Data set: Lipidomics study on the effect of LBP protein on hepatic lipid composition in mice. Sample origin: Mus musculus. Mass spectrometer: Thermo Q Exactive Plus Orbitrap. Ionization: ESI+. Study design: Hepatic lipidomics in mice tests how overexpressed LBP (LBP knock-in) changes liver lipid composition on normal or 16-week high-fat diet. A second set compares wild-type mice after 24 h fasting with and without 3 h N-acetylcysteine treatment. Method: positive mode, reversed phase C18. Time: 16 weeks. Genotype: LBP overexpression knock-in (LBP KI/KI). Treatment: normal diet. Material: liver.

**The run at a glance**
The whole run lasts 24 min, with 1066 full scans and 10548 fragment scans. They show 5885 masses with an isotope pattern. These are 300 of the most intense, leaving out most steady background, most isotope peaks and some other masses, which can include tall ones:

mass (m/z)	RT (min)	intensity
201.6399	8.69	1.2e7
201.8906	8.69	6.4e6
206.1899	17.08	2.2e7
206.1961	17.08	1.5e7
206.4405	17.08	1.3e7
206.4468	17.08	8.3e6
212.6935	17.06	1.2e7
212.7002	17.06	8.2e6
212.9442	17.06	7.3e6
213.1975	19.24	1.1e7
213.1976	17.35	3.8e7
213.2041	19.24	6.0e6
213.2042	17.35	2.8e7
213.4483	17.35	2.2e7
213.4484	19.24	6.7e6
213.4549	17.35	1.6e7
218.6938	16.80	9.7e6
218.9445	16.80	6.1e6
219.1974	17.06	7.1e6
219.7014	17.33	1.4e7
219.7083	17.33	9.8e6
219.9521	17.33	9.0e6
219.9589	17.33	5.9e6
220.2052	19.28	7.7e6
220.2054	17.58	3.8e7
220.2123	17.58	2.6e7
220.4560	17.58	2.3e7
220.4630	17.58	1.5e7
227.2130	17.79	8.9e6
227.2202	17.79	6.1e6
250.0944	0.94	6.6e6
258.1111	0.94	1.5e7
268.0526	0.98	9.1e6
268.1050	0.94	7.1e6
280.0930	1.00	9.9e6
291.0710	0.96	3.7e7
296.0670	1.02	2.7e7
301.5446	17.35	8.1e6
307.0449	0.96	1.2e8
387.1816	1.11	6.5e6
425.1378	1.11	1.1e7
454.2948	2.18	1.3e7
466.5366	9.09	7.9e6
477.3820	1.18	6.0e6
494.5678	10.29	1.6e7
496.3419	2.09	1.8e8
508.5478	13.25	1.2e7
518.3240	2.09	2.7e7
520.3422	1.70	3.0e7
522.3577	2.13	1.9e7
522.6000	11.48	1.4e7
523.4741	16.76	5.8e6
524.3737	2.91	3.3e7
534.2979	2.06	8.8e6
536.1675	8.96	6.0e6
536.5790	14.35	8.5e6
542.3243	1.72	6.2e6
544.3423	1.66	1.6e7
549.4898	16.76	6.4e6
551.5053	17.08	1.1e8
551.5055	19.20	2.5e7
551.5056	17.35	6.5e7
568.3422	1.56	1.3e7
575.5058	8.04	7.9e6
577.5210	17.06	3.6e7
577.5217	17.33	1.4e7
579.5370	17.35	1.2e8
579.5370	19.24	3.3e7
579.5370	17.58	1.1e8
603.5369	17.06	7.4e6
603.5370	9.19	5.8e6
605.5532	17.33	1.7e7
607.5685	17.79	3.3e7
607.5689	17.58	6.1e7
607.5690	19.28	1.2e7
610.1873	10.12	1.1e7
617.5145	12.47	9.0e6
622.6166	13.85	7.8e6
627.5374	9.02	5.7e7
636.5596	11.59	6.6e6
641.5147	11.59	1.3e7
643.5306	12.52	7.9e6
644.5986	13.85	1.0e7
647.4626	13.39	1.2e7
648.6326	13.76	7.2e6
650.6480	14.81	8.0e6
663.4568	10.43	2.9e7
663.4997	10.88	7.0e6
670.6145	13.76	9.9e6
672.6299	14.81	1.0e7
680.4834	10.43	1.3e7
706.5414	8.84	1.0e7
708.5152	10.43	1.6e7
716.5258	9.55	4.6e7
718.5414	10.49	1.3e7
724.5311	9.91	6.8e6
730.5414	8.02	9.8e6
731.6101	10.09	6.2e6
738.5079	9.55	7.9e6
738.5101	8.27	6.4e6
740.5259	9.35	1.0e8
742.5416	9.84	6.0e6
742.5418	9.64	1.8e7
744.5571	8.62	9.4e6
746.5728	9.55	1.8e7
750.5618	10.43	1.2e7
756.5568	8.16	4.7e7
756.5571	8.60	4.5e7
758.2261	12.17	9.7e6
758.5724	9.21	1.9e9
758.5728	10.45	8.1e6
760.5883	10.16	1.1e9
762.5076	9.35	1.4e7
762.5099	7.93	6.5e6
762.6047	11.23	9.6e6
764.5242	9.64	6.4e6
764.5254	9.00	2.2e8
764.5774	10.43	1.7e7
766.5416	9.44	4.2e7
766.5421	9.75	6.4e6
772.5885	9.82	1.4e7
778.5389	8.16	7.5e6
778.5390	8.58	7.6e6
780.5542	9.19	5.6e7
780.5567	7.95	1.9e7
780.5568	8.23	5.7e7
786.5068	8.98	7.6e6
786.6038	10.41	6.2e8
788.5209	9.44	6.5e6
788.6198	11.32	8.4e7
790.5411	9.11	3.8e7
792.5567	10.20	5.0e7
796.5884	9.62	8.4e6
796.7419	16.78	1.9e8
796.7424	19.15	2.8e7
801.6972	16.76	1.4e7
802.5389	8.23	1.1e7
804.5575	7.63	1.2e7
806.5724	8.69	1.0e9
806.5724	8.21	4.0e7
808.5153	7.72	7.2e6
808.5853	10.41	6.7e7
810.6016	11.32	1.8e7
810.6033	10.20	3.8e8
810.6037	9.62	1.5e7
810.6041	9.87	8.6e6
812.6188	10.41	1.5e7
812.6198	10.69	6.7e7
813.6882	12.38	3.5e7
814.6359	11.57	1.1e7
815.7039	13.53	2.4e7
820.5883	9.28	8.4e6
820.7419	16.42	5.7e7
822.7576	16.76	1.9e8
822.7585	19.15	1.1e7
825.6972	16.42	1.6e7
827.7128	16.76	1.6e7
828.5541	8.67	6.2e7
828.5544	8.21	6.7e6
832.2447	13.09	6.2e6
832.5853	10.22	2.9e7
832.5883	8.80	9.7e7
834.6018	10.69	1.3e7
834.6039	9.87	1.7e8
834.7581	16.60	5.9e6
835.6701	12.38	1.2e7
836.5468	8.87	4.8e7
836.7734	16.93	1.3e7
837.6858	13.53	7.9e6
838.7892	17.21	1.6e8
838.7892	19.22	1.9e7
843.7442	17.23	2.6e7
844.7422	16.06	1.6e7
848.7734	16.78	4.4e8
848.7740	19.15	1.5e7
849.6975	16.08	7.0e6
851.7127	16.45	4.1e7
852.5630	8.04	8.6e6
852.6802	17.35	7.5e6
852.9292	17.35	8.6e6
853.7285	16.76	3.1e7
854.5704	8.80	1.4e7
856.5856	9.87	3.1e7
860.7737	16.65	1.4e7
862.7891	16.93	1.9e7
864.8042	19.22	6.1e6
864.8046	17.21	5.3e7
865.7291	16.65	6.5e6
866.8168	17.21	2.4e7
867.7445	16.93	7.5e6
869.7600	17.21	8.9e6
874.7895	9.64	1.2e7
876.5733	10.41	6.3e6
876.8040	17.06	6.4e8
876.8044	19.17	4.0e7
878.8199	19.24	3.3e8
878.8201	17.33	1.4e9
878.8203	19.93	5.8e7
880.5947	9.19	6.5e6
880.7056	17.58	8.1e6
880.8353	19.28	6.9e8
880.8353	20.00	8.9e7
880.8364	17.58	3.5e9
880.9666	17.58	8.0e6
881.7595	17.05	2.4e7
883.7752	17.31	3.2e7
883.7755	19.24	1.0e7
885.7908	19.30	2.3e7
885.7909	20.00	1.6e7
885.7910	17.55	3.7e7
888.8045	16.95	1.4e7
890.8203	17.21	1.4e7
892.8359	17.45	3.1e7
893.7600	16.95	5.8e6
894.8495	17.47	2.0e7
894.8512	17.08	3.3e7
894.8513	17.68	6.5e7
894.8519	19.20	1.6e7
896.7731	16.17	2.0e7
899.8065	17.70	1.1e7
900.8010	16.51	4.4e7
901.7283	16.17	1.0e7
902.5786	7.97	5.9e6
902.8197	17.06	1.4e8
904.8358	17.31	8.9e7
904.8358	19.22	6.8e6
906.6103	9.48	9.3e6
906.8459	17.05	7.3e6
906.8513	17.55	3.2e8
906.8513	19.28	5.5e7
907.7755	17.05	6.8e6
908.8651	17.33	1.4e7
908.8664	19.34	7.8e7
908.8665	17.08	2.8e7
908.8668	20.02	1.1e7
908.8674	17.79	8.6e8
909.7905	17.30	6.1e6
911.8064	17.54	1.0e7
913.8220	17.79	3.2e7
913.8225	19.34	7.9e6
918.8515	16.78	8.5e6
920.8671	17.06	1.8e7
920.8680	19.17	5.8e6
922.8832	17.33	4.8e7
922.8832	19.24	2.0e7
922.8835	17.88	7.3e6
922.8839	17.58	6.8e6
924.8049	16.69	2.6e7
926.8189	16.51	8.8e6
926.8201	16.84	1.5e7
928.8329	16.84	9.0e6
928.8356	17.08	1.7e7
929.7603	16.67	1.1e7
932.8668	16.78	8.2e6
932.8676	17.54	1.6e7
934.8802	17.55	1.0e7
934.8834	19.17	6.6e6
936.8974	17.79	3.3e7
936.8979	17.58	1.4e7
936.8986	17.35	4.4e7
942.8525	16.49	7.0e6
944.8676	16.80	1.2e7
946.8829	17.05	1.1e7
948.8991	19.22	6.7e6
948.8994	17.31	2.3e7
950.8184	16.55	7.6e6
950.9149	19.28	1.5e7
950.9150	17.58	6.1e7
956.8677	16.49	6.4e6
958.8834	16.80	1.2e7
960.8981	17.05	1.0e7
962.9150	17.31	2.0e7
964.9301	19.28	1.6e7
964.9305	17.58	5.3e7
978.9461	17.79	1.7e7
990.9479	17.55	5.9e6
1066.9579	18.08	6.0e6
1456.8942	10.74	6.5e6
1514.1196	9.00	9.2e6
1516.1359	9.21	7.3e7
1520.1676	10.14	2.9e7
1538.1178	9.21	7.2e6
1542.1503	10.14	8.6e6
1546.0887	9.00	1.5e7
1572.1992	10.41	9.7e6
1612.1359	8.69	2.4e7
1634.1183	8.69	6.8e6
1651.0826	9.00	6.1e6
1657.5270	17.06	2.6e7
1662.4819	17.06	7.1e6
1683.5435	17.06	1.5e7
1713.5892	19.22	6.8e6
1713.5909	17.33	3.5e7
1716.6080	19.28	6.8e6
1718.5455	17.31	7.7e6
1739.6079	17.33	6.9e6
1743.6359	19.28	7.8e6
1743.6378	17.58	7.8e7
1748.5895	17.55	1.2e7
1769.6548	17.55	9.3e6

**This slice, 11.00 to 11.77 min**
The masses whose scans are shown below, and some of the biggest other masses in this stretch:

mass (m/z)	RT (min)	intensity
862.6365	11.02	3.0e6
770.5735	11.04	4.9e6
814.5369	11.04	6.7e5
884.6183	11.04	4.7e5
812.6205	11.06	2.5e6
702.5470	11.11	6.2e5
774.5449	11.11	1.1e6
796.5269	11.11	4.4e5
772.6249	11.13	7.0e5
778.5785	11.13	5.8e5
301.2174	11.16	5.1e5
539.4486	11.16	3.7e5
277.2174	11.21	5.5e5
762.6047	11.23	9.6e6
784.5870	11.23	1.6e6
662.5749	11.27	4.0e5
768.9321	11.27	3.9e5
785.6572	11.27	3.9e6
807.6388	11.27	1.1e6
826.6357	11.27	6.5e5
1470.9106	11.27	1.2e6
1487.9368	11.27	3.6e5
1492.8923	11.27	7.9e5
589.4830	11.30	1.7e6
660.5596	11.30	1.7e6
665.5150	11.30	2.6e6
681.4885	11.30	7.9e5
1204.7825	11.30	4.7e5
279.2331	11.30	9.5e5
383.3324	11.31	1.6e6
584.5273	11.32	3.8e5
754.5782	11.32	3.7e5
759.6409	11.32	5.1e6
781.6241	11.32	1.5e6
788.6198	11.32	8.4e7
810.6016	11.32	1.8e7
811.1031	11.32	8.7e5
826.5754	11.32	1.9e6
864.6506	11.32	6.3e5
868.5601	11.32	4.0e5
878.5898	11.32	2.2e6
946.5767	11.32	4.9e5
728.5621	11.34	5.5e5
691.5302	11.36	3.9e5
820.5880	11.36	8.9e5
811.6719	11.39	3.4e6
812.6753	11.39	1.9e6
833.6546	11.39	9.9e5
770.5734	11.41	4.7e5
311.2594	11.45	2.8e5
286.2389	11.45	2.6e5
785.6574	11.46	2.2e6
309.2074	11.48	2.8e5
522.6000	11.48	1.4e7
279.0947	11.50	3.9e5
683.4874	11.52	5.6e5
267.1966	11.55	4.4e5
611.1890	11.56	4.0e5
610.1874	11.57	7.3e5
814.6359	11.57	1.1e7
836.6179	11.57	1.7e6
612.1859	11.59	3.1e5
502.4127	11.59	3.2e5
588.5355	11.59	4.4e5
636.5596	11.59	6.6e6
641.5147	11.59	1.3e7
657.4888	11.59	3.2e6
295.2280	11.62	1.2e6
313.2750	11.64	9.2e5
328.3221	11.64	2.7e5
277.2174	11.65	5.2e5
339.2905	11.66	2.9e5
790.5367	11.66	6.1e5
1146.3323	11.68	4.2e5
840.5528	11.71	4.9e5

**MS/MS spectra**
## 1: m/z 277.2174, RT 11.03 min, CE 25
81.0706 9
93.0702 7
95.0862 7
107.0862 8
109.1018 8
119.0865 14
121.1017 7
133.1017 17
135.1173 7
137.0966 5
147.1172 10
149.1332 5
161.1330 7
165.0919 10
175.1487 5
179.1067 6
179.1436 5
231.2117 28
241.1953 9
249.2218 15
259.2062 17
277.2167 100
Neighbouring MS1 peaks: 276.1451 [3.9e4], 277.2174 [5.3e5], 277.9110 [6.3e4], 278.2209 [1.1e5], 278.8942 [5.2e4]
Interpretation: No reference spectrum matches. Formula: undetermined. Neutral losses: CH2O2 to 231.2117. Fragments with one fitting formula: 149.1332 C11H17+, 133.1017 C10H13+, 121.1017 C9H13+, 119.0865 C9H11+, 109.1018 C8H13+, 107.0862 C8H11+, 95.0862 C7H11+, 93.0702 C7H9+, 81.0706 C6H9+.

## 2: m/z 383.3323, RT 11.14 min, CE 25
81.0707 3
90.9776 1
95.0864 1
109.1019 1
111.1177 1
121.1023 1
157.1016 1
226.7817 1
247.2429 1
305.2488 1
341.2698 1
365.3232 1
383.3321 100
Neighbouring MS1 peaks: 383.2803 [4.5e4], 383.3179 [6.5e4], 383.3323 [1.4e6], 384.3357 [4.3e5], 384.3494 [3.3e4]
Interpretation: Likely formula C27H42O ([M+H]+, ion C27H43O+). Likely class: Steroids and steroid derivatives.
Peak formulas, by exact mass: 383.3321 C27H43O+ precursor | 365.3232 C27H41+ (H2O lost) | 157.1016 C12H13+ | 121.1023 C9H13+ | 111.1177 C8H15+ | 109.1019 C8H13+ | 95.0864 C7H11+ | 81.0707 C6H9+
Ranked candidates: 51% 3,5-cholestadien-7-one, CC(C)CCCC(C)C1CCC2C3C(=O)C=C4C=CCCC4(C)C3CCC12C as [M+H]+ | 13% CC(C)CCCC(C)C1CCC2C3=CC=C4CC(=O)CCC4(C)C3CCC21C as [M+H]+ | 4% 7-Oxocholesterol, CC(C)CCCC(C)C1CCC2C3C(=O)C=C4CC(O)CCC4(C)C3CCC12C as [M+H-H2O]+ | 4% CC(C)CCCC(C)C1CCC2C3C(C=O)=C4C=CCCC4(C)C3CCC12C as [M+H]+ | 28% not listed

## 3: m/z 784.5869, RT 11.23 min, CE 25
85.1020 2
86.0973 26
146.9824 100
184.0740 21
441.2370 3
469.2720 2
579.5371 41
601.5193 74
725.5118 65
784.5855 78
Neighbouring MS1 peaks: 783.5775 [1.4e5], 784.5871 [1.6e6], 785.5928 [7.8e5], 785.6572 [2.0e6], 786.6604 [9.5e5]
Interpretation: Tentative composition C42H84NNaO8P+. Likely class: Glycerophospholipids.
Peak formulas, by exact mass: 784.5855 C42H84NNaO8P+ precursor | 601.5193 C37H70NaO4+ | 579.5371 C35H72NaO4+ | 146.9824 C2H5NaO4P+ | 86.0973 C5H12N+

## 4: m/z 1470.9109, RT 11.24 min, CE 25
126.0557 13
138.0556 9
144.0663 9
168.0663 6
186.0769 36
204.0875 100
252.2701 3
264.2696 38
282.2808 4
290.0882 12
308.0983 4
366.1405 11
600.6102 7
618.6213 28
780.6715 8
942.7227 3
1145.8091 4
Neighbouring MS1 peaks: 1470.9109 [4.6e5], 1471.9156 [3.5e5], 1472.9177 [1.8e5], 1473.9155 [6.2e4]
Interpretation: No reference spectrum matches. Formula: undetermined. Fragments with one fitting formula: 144.0663 C6H10NO3+, 126.0557 C6H8NO2+.

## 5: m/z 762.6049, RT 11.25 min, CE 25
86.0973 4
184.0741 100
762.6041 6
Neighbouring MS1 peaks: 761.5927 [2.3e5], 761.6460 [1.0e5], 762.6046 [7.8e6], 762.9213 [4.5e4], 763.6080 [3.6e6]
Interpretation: Lipid PC 34:0 (C42H84NO8P, [M+H]+); chains and positions are not fixed.
Peak formulas, by exact mass: 762.6041 C42H85NO8P+ precursor | 184.0741 C5H15NO4P+

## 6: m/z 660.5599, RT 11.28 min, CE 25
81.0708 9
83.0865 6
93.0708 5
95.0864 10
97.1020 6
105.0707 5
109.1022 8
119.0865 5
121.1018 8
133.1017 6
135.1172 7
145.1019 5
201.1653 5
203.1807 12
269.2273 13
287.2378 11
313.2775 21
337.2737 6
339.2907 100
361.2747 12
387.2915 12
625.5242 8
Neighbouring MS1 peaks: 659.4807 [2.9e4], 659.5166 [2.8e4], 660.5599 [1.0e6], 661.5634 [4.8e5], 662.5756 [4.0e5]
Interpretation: Lipid: DG 38:5 (C41H70O5, [M+NH4]+). Only the total of carbons and double bonds is known.
Peak formulas, by exact mass: 625.5242 C41H69O4+ (H2O + NH3 lost) | 387.2915 C25H39O3+ | 313.2775 C19H37O3+ | 203.1807 C15H23+ | 201.1653 C15H21+ | 145.1019 C11H13+ | 135.1172 C10H15+ | 133.1017 C10H13+ | 121.1018 C9H13+ | 119.0865 C9H11+ | 109.1022 C8H13+ | 105.0707 C8H9+ | 97.1020 C7H13+ | 95.0864 C7H11+ | 93.0708 C7H9+ | 83.0865 C6H11+ | 81.0708 C6H9+

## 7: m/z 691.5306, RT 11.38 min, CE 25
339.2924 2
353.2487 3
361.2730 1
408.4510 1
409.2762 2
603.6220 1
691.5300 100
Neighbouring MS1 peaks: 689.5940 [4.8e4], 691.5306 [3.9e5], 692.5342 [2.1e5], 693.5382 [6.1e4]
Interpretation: Likely formula C43H72O5 ([M+Na]+, ion C43H72NaO5+). Likely class: Glycerolipids.
Peak formulas, by exact mass: 691.5300 C43H72NaO5+ precursor | 361.2730 C21H38NaO3+ | 353.2487 C22H34NaO2+ | 339.2924 C21H39O3+

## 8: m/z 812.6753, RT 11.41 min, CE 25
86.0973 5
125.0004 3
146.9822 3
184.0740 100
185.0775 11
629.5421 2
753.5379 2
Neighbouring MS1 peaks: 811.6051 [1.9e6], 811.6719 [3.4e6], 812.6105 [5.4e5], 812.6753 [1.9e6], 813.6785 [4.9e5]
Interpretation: Likely the lipid SM 42:3;O2 (C47H91N2O6P, [M+H]+). What was isolated is the M+1 isotope of that ion.

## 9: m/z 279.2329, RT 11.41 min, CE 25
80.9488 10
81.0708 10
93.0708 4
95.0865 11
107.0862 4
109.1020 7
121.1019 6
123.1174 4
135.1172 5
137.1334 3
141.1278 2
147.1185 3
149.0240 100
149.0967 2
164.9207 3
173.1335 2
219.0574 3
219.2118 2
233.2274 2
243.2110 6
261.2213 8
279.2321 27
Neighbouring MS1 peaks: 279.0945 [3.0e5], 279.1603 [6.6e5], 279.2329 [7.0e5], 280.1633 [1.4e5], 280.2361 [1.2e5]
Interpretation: The ion is C18H31O2+. The spectrum may be mixed.

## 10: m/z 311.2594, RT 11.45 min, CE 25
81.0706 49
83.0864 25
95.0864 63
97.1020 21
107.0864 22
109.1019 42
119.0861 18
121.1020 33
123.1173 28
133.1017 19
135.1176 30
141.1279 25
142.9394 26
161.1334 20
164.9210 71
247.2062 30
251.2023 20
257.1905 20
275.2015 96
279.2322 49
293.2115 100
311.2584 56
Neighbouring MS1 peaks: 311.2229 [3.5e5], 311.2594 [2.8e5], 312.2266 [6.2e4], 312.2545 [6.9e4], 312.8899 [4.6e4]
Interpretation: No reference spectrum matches. Formula: undetermined. Fragments with one fitting formula: 135.1176 C10H15+, 123.1173 C9H15+, 121.1020 C9H13+, 109.1019 C8H13+, 107.0864 C8H11+, 97.1020 C7H13+, 95.0864 C7H11+, 83.0864 C6H11+, 81.0706 C6H9+. The spectrum may be mixed.

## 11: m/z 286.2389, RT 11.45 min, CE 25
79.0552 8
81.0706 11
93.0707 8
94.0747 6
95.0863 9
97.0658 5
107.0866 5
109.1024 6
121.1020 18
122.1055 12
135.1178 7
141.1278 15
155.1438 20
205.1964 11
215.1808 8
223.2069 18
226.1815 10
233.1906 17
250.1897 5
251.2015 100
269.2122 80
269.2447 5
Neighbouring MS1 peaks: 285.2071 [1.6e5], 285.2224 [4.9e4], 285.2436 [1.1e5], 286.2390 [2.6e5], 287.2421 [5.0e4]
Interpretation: Likely formula C16H28O3 ([M+NH4]+, ion C16H32NO3+).

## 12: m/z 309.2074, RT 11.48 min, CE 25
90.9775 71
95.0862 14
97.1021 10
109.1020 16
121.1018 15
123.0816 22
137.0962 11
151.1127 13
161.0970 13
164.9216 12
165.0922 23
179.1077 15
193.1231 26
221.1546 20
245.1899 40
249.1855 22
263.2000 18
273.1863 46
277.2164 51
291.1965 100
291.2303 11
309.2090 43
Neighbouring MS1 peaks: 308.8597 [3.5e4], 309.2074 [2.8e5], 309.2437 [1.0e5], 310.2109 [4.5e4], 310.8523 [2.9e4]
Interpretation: The ion is C18H29O4+.

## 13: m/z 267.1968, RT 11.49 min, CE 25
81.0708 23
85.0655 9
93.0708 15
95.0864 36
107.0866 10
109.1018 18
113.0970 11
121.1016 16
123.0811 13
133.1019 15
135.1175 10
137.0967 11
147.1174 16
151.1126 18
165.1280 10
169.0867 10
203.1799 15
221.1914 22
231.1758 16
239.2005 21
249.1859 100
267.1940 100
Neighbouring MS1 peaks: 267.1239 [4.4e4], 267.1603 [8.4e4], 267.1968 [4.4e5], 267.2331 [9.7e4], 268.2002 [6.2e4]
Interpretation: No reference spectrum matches. Formula: undetermined. Neutral losses: 2 H2O to 231.1758, CH2O2 to 221.1914. Fragments with one fitting formula: 135.1175 C10H15+, 133.1019 C10H13+, 123.0811 C8H11O+, 121.1016 C9H13+, 113.0970 C7H13O+, 109.1018 C8H13+, 107.0866 C8H11+, 95.0864 C7H11+, 93.0708 C7H9+, 85.0655 C5H9O+, 81.0708 C6H9+.

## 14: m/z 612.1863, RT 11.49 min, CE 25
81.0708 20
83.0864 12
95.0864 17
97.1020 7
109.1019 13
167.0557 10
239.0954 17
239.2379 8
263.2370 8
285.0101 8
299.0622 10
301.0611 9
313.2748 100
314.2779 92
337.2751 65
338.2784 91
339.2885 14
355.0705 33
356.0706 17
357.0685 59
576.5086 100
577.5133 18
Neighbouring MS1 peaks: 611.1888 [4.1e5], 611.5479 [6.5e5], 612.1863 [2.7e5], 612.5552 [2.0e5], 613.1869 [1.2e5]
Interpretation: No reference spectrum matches. Formula: undetermined. Fragments with one fitting formula: 109.1019 C8H13+, 97.1020 C7H13+, 95.0864 C7H11+, 83.0864 C6H11+, 81.0708 C6H9+.

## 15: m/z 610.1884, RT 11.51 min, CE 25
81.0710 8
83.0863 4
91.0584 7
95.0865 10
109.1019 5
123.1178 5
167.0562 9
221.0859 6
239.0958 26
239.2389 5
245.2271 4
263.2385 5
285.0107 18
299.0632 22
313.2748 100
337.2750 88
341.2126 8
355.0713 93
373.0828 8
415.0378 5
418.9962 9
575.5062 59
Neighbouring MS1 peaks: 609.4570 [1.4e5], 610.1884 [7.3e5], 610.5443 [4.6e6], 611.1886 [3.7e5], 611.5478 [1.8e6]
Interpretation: Reads as siloxane background ion. A better scan would help confirm this. The spectrum may be mixed.

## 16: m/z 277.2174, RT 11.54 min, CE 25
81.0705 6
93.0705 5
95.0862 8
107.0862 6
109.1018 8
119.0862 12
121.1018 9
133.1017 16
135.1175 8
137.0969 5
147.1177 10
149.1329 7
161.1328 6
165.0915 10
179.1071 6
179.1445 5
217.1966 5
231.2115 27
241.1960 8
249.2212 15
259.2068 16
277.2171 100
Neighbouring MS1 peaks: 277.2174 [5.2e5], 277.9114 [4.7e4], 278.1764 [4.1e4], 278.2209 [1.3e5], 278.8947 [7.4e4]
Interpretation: The ion is C18H29O2+.
Peak formulas, by exact mass: 277.2171 C18H29O2+ precursor | 259.2068 C18H27O+ (H2O lost) | 217.1966 C16H25+ (C2H4O2 lost) | 179.1445 C12H19O+ (C6H10O lost) | 179.1071 C11H15O2+ (C7H14 lost) | 165.0915 C10H13O2+ | 161.1328 C12H17+ | 149.1329 C11H17+ | 147.1177 C11H15+ | 137.0969 C9H13O+ | 135.1175 C10H15+ | 133.1017 C10H13+ | 121.1018 C9H13+ | 119.0862 C9H11+ | 109.1018 C8H13+ | 107.0862 C8H11+ | 95.0862 C7H11+ | 93.0705 C7H9+ | 81.0705 C6H9+

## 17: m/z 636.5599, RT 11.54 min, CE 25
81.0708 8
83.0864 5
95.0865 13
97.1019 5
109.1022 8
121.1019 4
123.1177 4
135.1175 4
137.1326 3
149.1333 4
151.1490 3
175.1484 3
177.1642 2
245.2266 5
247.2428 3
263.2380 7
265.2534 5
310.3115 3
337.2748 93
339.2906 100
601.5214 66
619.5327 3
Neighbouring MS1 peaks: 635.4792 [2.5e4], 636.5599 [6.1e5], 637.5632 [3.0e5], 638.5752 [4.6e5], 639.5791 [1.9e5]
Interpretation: The fragments point to diacylglycerol: DG 18:1_18:2, C39H70O5, [M+NH4]+. Chain lengths come from the fragments; sn-positions and double-bond positions are open.
Peak formulas, by exact mass: 149.1333 C11H17+ | 135.1175 C10H15+ | 121.1019 C9H13+ | 109.1022 C8H13+ | 97.1019 C7H13+ | 95.0865 C7H11+ | 83.0864 C6H11+ | 81.0708 C6H9+

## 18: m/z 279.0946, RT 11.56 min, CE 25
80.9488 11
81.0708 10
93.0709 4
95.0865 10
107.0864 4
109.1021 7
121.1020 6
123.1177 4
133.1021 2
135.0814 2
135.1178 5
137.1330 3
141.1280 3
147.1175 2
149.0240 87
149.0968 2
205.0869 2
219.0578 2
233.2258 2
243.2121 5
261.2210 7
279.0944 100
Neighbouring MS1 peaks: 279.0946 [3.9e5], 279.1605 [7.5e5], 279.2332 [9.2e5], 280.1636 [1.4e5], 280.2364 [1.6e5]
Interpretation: Tentative composition C18H16OP+. A better scan would help confirm this. The spectrum may be mixed.

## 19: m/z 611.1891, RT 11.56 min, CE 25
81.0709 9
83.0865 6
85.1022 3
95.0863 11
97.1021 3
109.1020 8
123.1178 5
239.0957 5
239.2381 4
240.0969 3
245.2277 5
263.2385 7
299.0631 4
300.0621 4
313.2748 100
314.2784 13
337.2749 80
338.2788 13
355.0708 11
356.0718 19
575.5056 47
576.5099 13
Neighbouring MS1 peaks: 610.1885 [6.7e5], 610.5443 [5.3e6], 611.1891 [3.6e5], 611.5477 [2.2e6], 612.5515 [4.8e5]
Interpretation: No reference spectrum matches. Formula: undetermined. Fragments with one fitting formula: 109.1020 C8H13+, 95.0863 C7H11+, 83.0865 C6H11+, 81.0709 C6H9+. The spectrum may be mixed.

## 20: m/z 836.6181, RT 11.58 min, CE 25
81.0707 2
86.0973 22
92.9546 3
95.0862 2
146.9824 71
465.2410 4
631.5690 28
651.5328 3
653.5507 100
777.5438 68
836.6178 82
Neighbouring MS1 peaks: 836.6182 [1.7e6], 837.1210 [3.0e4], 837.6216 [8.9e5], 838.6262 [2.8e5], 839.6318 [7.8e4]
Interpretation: Likely the lipid PC 38:2 (C46H88NO8P, [M+Na]+). This ion alone may not settle the call.
Peak formulas, by exact mass: 836.6178 C46H88NNaO8P+ precursor | 777.5438 C43H79NaO8P+ (C3H9N lost) | 653.5507 C41H74NaO4+ | 465.2410 C23H39NaO6P+ | 146.9824 C2H5NaO4P+ | 86.0973 C5H12N+

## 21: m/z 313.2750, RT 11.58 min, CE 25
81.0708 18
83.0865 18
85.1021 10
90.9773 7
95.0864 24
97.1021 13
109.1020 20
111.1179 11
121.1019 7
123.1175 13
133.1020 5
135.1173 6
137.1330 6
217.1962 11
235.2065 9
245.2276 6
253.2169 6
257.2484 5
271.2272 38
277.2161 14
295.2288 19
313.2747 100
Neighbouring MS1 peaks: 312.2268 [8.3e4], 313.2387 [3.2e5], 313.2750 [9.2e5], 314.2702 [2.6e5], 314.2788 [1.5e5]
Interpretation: The ion is C19H37O3+. May be an in-source fragment.
Peak formulas, by exact mass: 313.2747 C19H37O3+ precursor | 245.2276 C18H29+ | 217.1962 C16H25+ | 137.1330 C10H17+ | 135.1173 C10H15+ | 133.1020 C10H13+ | 123.1175 C9H15+ | 121.1019 C9H13+ | 111.1179 C8H15+ | 109.1020 C8H13+ | 97.1021 C7H13+ | 95.0864 C7H11+ | 85.1021 C6H13+ | 83.0865 C6H11+ | 81.0708 C6H9+

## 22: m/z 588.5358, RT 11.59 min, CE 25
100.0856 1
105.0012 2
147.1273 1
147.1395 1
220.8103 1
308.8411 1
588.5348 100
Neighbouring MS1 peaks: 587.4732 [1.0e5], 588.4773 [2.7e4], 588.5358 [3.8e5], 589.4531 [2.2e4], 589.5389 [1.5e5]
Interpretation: The ion is C36H71NNaO3+. This ion alone may not settle the call.

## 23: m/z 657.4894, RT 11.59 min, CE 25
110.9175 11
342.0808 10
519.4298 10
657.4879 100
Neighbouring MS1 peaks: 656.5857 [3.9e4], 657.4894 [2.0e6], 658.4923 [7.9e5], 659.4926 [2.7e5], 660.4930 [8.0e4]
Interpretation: Elutes with scan 17, and together they fit one molecule, C39H70O5, as [M+NH4]+ there and [M+K]+ here. The ion is then C39H70KO5+.

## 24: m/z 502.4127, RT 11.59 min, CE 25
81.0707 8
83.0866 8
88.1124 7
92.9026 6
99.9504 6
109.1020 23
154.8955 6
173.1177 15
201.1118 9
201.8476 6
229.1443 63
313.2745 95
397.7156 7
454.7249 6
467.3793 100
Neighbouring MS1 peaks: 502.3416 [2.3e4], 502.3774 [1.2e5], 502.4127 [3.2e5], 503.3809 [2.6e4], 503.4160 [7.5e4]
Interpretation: The ion is C28H56NO6+. A better scan would help confirm this.

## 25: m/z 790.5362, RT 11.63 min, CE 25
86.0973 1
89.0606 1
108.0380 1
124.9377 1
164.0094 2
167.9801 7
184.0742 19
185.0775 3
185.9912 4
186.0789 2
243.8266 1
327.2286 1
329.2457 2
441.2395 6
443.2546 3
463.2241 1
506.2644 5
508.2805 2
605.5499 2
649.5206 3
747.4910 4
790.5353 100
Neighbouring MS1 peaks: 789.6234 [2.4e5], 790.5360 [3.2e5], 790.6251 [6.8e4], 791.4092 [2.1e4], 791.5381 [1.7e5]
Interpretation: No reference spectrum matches. Formula: undetermined. Neutral losses: C2H8NO4P to 649.5206. Fragments with one fitting formula: 89.0606 C4H9O2+, 86.0973 C5H12N+.

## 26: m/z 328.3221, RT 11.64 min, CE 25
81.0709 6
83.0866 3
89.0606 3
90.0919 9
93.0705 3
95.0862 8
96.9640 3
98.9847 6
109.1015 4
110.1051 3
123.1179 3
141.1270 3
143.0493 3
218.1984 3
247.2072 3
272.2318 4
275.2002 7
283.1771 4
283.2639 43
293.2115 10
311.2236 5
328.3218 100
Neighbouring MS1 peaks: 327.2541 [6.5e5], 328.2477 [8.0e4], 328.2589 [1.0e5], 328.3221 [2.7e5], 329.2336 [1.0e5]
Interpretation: Tentative composition C20H42NO2+. The call may need more than this one scan.

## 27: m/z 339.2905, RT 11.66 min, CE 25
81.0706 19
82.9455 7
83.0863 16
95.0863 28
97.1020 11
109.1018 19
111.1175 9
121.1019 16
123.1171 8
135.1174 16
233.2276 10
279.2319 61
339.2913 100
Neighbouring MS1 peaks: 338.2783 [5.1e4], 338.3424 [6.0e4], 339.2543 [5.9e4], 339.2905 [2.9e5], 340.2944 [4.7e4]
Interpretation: The ion is C21H39O3+. May be an in-source fragment.
Peak formulas, by exact mass: 339.2913 C21H39O3+ precursor | 233.2276 C17H29+ | 135.1174 C10H15+ | 123.1171 C9H15+ | 121.1019 C9H13+ | 111.1175 C8H15+ | 109.1018 C8H13+ | 97.1020 C7H13+ | 95.0863 C7H11+ | 83.0863 C6H11+ | 81.0706 C6H9+

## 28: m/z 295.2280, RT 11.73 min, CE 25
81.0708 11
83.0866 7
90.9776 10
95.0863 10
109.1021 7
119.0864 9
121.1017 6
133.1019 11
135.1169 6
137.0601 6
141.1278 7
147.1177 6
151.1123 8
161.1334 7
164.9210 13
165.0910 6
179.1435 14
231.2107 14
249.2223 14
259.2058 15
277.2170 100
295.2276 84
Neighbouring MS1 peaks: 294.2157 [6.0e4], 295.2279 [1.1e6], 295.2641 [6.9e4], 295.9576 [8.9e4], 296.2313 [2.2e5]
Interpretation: The ion is C18H31O3+.

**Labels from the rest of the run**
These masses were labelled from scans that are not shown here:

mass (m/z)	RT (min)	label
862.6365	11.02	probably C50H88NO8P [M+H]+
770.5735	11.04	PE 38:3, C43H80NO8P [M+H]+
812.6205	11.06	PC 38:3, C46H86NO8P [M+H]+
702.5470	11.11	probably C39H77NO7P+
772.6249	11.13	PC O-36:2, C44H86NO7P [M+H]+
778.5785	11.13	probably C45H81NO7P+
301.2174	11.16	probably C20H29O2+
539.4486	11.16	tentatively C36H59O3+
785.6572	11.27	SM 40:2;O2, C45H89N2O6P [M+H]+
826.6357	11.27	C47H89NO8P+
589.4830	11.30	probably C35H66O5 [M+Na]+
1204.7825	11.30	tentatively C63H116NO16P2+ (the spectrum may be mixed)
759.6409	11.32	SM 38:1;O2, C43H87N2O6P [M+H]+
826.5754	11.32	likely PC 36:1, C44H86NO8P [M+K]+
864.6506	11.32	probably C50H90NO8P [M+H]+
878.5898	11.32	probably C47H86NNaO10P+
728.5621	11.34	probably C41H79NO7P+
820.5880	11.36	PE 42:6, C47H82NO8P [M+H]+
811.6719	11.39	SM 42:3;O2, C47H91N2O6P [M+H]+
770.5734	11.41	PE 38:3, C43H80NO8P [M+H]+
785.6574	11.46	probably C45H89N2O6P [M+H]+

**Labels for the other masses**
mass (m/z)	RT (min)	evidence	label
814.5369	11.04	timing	probably [M+2Na-H]+ of the molecule that gives 770.5735 (PE 38:3)
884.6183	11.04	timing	probably [M+Na]+ of the molecule that gives 862.6365 (C50H88NO8P)
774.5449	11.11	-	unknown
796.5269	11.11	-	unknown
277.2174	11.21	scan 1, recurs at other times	unknown (perhaps background, or a peak's tail)
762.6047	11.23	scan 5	PC 34:0, C42H84NO8P [M+H]+
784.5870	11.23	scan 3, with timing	probably [M+Na]+ of the molecule that gives 762.6047 (PC 34:0)
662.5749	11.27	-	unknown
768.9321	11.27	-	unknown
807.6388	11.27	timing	probably [M+Na]+ of the molecule that gives 785.6572 (SM 40:2;O2)
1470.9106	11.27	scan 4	unknown
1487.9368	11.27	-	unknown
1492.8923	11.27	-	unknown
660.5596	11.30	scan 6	DG 38:5, C41H70O5 [M+NH4]+
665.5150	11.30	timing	probably [M+Na]+ of the molecule that gives 660.5596 (DG 38:5)
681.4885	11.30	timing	probably [M+K]+ of the molecule that gives 660.5596 (DG 38:5)
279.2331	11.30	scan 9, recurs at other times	probably C18H31O2+ (the spectrum may be mixed) (perhaps background, or a peak's tail)
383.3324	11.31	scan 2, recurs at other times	probably C27H42O [M+H]+ (perhaps background, or a peak's tail)
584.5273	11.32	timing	probably [M+NH4]+ of the molecule that gives 589.4830 (C35H66O5)
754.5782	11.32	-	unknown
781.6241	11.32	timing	probably [M+Na]+ of the molecule that gives 759.6409 (SM 38:1;O2)
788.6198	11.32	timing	probably [M+H]+ of the molecule that gives 826.5754 (likely PC 36:1)
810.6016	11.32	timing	probably [M+Na]+ of the molecule that gives 826.5754 (likely PC 36:1)
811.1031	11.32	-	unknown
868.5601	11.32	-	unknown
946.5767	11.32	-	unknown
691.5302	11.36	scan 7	probably C43H72O5 [M+Na]+
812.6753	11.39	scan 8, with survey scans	probably an isotope peak of 811.6719
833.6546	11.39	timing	probably [M+Na]+ of the molecule that gives 811.6719 (SM 42:3;O2)
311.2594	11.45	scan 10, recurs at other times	unknown (perhaps background, or a peak's tail)
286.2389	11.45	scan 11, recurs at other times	probably C16H28O3 [M+NH4]+ (perhaps background, or a peak's tail)
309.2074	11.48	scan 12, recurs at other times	probably C18H29O4+ (perhaps background, or a peak's tail)
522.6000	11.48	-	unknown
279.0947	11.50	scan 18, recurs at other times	tentatively C18H16OP+ (the spectrum may be mixed) (perhaps background, or a peak's tail)
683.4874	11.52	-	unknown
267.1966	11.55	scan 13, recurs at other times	unknown (perhaps background, or a peak's tail)
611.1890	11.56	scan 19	unknown
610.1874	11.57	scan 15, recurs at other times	probably a siloxane background ion (perhaps background, or a peak's tail)
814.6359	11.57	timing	probably [M+H]+ of the molecule that gives 836.6179 (likely PC 38:2)
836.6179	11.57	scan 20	likely PC 38:2, C46H88NO8P [M+Na]+
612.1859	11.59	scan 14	unknown
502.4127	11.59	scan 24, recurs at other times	probably C28H56NO6+ (perhaps background, or a peak's tail)
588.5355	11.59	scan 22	probably C36H71NNaO3+
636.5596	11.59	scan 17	DG 18:1_18:2, C39H70O5 [M+NH4]+
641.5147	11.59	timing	probably [M+Na]+ of the molecule that gives 636.5596 (DG 18:1_18:2)
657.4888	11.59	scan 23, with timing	probably [M+K]+ of the molecule that gives 636.5596 (DG 18:1_18:2)
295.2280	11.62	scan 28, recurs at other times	probably C18H31O3+ (perhaps background, or a peak's tail)
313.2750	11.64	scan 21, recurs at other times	C19H37O3+ (perhaps background, or a peak's tail)
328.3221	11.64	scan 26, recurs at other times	tentatively C20H42NO2+ (perhaps background, or a peak's tail)
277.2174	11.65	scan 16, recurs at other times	C18H29O2+ (perhaps background, or a peak's tail)
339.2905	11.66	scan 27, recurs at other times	C21H39O3+ (perhaps background, or a peak's tail)
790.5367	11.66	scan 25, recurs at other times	unknown (perhaps background, or a peak's tail)
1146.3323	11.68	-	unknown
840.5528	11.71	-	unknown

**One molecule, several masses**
- At 11.02 min, 2 masses probably come from one molecule, C50H88NO8P: 862.6365 [M+H]+ and 884.6183 [M+Na]+.
- At 11.04 min, 2 masses probably come from one molecule, PE 38:3 (C43H80NO8P): 770.5735 [M+H]+ and 814.5369 [M+2Na-H]+.
- At 11.23 min, 2 masses probably come from one molecule, PC 34:0 (C42H84NO8P): 762.6047 [M+H]+ and 784.5870 [M+Na]+.
- At 11.27 min, 2 masses probably come from one molecule, SM 40:2;O2 (C45H89N2O6P): 785.6572 [M+H]+ and 807.6388 [M+Na]+.
- At 11.30 min, 3 masses probably come from one molecule, DG 38:5 (C41H70O5): 660.5596 [M+NH4]+, 665.5150 [M+Na]+ and 681.4885 [M+K]+.
- At 11.30 min, 2 masses probably come from one molecule, C35H66O5: 589.4830 [M+Na]+ and 584.5273 [M+NH4]+.
- At 11.32 min, 2 masses probably come from one molecule, SM 38:1;O2 (C43H87N2O6P): 759.6409 [M+H]+ and 781.6241 [M+Na]+.
- At 11.32 min, 3 masses probably come from one molecule, likely PC 36:1 (C44H86NO8P): 826.5754 [M+K]+, 788.6198 [M+H]+ and 810.6016 [M+Na]+.
- At 11.39 min, 2 masses probably come from one molecule, SM 42:3;O2 (C47H91N2O6P): 811.6719 [M+H]+ and 833.6546 [M+Na]+.
- At 11.57 min, 2 masses probably come from one molecule, likely PC 38:2 (C46H88NO8P): 836.6179 [M+Na]+ and 814.6359 [M+H]+.
- At 11.59 min, 3 masses probably come from one molecule, DG 18:1_18:2 (C39H70O5): 636.5596 [M+NH4]+, 641.5147 [M+Na]+ and 657.4888 [M+K]+.